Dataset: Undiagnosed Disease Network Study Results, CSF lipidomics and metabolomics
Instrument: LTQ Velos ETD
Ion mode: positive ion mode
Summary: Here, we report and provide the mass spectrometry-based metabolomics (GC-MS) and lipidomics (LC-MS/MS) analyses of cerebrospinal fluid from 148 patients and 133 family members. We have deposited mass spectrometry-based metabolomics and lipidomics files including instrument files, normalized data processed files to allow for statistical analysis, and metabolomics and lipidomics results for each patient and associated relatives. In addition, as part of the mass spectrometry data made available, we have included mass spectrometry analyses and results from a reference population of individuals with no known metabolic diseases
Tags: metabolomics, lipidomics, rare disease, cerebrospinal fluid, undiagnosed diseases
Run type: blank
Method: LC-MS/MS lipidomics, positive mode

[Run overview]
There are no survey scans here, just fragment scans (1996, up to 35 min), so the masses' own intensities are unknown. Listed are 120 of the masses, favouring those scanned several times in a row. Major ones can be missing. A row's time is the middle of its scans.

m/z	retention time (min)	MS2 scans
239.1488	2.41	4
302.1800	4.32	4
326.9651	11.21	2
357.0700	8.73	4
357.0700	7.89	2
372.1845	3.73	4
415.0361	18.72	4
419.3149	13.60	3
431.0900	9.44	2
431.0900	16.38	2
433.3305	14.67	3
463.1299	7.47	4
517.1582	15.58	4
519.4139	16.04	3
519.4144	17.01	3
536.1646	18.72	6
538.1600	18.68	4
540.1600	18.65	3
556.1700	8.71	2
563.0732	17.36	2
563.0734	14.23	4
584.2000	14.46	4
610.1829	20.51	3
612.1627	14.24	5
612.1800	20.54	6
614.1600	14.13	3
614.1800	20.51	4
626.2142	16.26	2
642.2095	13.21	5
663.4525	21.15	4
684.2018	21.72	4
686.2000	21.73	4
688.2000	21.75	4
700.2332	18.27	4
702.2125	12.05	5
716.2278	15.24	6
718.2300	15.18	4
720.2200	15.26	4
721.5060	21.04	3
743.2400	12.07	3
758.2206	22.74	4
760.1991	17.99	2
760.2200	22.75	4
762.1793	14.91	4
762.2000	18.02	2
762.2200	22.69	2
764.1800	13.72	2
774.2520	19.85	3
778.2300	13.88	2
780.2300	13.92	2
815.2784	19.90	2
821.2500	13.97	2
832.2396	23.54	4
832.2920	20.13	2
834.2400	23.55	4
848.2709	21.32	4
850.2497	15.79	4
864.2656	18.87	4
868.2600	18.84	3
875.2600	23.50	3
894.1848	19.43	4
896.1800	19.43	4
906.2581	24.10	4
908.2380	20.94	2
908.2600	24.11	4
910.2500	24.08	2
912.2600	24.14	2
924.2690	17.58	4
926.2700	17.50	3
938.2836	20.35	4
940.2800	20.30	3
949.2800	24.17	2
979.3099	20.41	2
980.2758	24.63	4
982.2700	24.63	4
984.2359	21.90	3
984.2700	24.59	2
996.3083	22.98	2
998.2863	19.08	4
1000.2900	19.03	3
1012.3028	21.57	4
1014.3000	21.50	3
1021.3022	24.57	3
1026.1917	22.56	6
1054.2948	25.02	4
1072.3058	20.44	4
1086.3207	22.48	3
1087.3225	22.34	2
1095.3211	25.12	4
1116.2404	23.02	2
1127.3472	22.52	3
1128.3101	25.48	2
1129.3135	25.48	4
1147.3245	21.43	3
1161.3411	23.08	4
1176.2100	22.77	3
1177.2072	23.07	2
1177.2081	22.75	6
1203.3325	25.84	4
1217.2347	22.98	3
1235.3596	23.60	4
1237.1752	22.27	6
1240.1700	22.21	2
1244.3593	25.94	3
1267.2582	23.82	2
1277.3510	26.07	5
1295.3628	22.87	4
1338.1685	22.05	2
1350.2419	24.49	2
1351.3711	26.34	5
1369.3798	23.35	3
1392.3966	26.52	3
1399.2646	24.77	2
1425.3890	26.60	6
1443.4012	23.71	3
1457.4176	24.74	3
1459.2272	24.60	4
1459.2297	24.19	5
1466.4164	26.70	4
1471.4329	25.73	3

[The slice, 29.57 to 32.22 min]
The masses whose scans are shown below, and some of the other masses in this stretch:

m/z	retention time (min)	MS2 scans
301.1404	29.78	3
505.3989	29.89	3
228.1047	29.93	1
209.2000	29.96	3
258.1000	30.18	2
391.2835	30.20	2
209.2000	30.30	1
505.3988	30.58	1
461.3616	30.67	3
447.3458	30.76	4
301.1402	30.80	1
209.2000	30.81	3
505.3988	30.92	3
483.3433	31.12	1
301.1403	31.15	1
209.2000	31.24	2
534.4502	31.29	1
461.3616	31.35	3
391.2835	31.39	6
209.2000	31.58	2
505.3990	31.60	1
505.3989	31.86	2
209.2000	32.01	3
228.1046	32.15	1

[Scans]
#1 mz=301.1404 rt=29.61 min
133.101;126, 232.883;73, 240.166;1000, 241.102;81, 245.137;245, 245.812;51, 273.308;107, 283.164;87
Ion formula C16H22NaO4+; adduct and structure open. Another ion of the same compound would help confirm this.

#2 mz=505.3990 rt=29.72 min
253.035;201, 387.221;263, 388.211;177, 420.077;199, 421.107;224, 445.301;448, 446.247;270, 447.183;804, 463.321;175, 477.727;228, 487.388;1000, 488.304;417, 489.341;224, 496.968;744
Best ion formula, uncertain: C30H53N2O4+. This scan alone may not settle the call.

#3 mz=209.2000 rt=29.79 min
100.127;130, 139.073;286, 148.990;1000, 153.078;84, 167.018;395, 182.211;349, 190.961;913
Best ion formula, uncertain: C13H25N2+. This scan alone may not settle the call. Some main peaks are unassigned, so the spectrum may be mixed.

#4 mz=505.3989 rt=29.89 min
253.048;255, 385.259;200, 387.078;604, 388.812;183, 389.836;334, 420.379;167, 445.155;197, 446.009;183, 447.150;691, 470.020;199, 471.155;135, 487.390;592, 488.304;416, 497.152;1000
Best ion formula, uncertain: C30H53N2O4+. This scan alone may not settle the call. Some main peaks are unassigned, so the spectrum may be mixed.

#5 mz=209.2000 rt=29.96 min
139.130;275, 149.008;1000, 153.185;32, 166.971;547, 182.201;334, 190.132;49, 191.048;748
Best ion formula, uncertain: C13H25N2+. This scan alone may not settle the call. Some main peaks are unassigned, so the spectrum may be mixed.

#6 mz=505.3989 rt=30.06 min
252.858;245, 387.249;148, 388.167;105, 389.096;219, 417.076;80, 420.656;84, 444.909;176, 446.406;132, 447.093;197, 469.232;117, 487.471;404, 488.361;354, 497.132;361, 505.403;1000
Best ion formula, uncertain: C30H53N2O4+. This scan alone may not settle the call. Some main peaks are unassigned, so the spectrum may be mixed.

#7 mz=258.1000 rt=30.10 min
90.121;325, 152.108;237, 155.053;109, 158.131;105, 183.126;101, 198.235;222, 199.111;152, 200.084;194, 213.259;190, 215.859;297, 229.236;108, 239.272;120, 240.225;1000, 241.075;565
Losses from the precursor: NH3 to 241.075. Small ions: 152.108 C9H14NO+.

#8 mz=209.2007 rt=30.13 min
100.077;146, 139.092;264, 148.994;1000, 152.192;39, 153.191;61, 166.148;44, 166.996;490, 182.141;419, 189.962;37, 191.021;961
Reads as siloxane background ion. This scan alone may not settle the call.

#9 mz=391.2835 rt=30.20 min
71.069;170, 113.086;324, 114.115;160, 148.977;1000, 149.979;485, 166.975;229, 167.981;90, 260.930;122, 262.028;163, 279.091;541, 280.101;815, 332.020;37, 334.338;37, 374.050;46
Best ion formula, uncertain: C24H39O4+. This scan alone may not settle the call. Some main peaks are unassigned, so the spectrum may be mixed.

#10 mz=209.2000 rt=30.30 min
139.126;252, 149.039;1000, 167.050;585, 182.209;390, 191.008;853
Reads as siloxane background ion. This scan alone may not settle the call.

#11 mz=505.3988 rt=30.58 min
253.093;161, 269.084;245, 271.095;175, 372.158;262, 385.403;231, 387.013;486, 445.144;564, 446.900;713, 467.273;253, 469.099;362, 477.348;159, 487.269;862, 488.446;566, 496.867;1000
Best ion formula, uncertain: C30H53N2O4+. This scan alone may not settle the call. Some main peaks are unassigned, so the spectrum may be mixed.

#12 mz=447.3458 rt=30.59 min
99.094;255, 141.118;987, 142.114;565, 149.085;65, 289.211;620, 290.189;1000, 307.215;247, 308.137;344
Best ion formula, uncertain: C28H47O4+. This scan alone may not settle the call. Some main peaks are unassigned, so the spectrum may be mixed.

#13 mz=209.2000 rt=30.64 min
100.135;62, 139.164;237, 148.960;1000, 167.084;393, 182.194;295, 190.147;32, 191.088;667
Reads as siloxane background ion. This scan alone may not settle the call.

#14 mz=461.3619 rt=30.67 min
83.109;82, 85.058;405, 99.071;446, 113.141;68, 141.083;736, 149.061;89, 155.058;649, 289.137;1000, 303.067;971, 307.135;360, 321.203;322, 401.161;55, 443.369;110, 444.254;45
Best ion formula, uncertain: C29H49O4+. Another ion of the same compound would help confirm this. Some main peaks are unassigned, so the spectrum may be mixed.

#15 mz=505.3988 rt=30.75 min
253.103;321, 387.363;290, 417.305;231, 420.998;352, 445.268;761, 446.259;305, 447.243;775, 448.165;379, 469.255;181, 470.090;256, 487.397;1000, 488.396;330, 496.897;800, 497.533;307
Best ion formula, uncertain: C30H53N2O4+. This scan alone may not settle the call.

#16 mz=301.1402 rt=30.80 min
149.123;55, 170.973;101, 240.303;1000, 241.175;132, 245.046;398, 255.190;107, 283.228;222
Ion formula C16H22NaO4+; adduct and structure open. Another ion of the same compound would help confirm this.

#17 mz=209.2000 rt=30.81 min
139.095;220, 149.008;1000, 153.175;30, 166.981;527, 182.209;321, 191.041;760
Reads as siloxane background ion. This scan alone may not settle the call.

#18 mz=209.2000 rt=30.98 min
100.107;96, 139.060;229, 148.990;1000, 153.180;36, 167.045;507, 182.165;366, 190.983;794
Reads as siloxane background ion. This scan alone may not settle the call.

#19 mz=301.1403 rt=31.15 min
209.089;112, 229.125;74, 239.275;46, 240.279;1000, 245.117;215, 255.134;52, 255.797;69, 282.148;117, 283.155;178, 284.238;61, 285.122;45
Ion formula C16H22NaO4+; adduct and structure open. Another ion of the same compound would help confirm this.

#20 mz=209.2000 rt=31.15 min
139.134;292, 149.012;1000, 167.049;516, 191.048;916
Reads as siloxane background ion. This scan alone may not settle the call.

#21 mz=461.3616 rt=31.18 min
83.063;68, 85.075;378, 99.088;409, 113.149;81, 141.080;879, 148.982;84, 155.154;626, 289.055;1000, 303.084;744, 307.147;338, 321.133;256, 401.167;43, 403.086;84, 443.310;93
Small ions: 155.154 C9H19N2+, 85.075 C4H9N2+.

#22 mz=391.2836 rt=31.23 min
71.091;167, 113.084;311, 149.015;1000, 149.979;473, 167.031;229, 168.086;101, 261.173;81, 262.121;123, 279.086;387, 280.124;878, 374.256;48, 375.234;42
Best ion formula, uncertain: C24H39O4+. This scan alone may not settle the call. Some main peaks are unassigned, so the spectrum may be mixed.

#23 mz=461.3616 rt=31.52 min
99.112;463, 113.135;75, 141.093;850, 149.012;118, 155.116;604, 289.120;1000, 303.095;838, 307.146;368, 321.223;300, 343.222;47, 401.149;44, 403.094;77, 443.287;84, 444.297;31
Best ion formula, uncertain: C29H49O4+. Another ion of the same compound would help confirm this. Some main peaks are unassigned, so the spectrum may be mixed.

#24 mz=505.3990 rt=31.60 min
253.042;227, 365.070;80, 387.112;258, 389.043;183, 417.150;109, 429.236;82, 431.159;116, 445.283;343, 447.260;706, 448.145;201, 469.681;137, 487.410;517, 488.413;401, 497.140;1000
Best ion formula, uncertain: C30H53N2O4+. This scan alone may not settle the call. Some main peaks are unassigned, so the spectrum may be mixed.

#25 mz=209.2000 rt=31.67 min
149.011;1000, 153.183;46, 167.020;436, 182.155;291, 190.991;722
Best ion formula, uncertain: C13H25N2+. This scan alone may not settle the call. Some main peaks are unassigned, so the spectrum may be mixed.

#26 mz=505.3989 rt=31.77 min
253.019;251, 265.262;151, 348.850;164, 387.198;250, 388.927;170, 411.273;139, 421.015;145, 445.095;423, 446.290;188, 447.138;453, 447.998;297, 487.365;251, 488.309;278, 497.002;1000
Best ion formula, uncertain: C30H53N2O4+. This scan alone may not settle the call. Some main peaks are unassigned, so the spectrum may be mixed.

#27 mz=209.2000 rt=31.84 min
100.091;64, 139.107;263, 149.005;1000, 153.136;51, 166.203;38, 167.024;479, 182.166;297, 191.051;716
Best ion formula, uncertain: C13H25N2+. This scan alone may not settle the call. Some main peaks are unassigned, so the spectrum may be mixed.

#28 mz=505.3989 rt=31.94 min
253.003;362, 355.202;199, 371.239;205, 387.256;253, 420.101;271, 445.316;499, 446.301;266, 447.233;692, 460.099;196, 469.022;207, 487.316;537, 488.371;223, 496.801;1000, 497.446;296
Best ion formula, uncertain: C30H53N2O4+. This scan alone may not settle the call. Some main peaks are unassigned, so the spectrum may be mixed.

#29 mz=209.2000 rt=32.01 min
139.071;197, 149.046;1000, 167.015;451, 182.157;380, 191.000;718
Reads as siloxane background ion.

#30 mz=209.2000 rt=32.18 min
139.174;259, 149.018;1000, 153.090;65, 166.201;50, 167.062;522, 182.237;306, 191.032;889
Best ion formula, uncertain: C13H25N2+. This scan alone may not settle the call. Some main peaks are unassigned, so the spectrum may be mixed.

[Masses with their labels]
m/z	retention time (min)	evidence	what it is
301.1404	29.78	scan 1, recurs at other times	probably C16H22NaO4+ (perhaps background, or a peak's tail)
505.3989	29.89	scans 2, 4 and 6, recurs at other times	tentatively C30H53N2O4+ (perhaps background, or a peak's tail)
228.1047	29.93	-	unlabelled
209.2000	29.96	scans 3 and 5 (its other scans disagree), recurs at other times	tentatively C13H25N2+ (the spectrum may be mixed) (perhaps background, or a peak's tail)
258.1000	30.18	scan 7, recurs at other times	unlabelled (perhaps background, or a peak's tail)
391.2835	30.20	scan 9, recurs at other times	tentatively C24H39O4+ (the spectrum may be mixed) (perhaps background, or a peak's tail)
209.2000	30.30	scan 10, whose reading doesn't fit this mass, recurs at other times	unlabelled (perhaps background, or a peak's tail)
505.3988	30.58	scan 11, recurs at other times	tentatively C30H53N2O4+ (the spectrum may be mixed) (perhaps background, or a peak's tail)
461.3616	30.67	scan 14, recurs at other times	tentatively C29H49O4+ (the spectrum may be mixed) (perhaps background, or a peak's tail)
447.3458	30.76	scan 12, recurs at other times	tentatively C28H47O4+ (the spectrum may be mixed) (perhaps background, or a peak's tail)
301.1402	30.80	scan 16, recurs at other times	probably C16H22NaO4+ (perhaps background, or a peak's tail)
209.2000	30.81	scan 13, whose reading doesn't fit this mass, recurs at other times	unlabelled (perhaps background, or a peak's tail)
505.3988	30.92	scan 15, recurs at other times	tentatively C30H53N2O4+ (perhaps background, or a peak's tail)
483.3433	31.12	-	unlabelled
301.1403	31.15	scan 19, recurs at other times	probably C16H22NaO4+ (perhaps background, or a peak's tail)
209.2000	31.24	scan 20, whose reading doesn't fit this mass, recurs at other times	unlabelled (perhaps background, or a peak's tail)
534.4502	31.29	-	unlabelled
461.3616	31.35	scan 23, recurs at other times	tentatively C29H49O4+ (the spectrum may be mixed) (perhaps background, or a peak's tail)
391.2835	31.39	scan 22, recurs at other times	tentatively C24H39O4+ (the spectrum may be mixed) (perhaps background, or a peak's tail)
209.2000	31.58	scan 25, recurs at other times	tentatively C13H25N2+ (the spectrum may be mixed) (perhaps background, or a peak's tail)
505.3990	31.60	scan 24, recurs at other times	tentatively C30H53N2O4+ (the spectrum may be mixed) (perhaps background, or a peak's tail)
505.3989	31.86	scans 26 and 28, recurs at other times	tentatively C30H53N2O4+ (the spectrum may be mixed) (perhaps background, or a peak's tail)
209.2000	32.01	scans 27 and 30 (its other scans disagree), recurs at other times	tentatively C13H25N2+ (the spectrum may be mixed) (perhaps background, or a peak's tail)
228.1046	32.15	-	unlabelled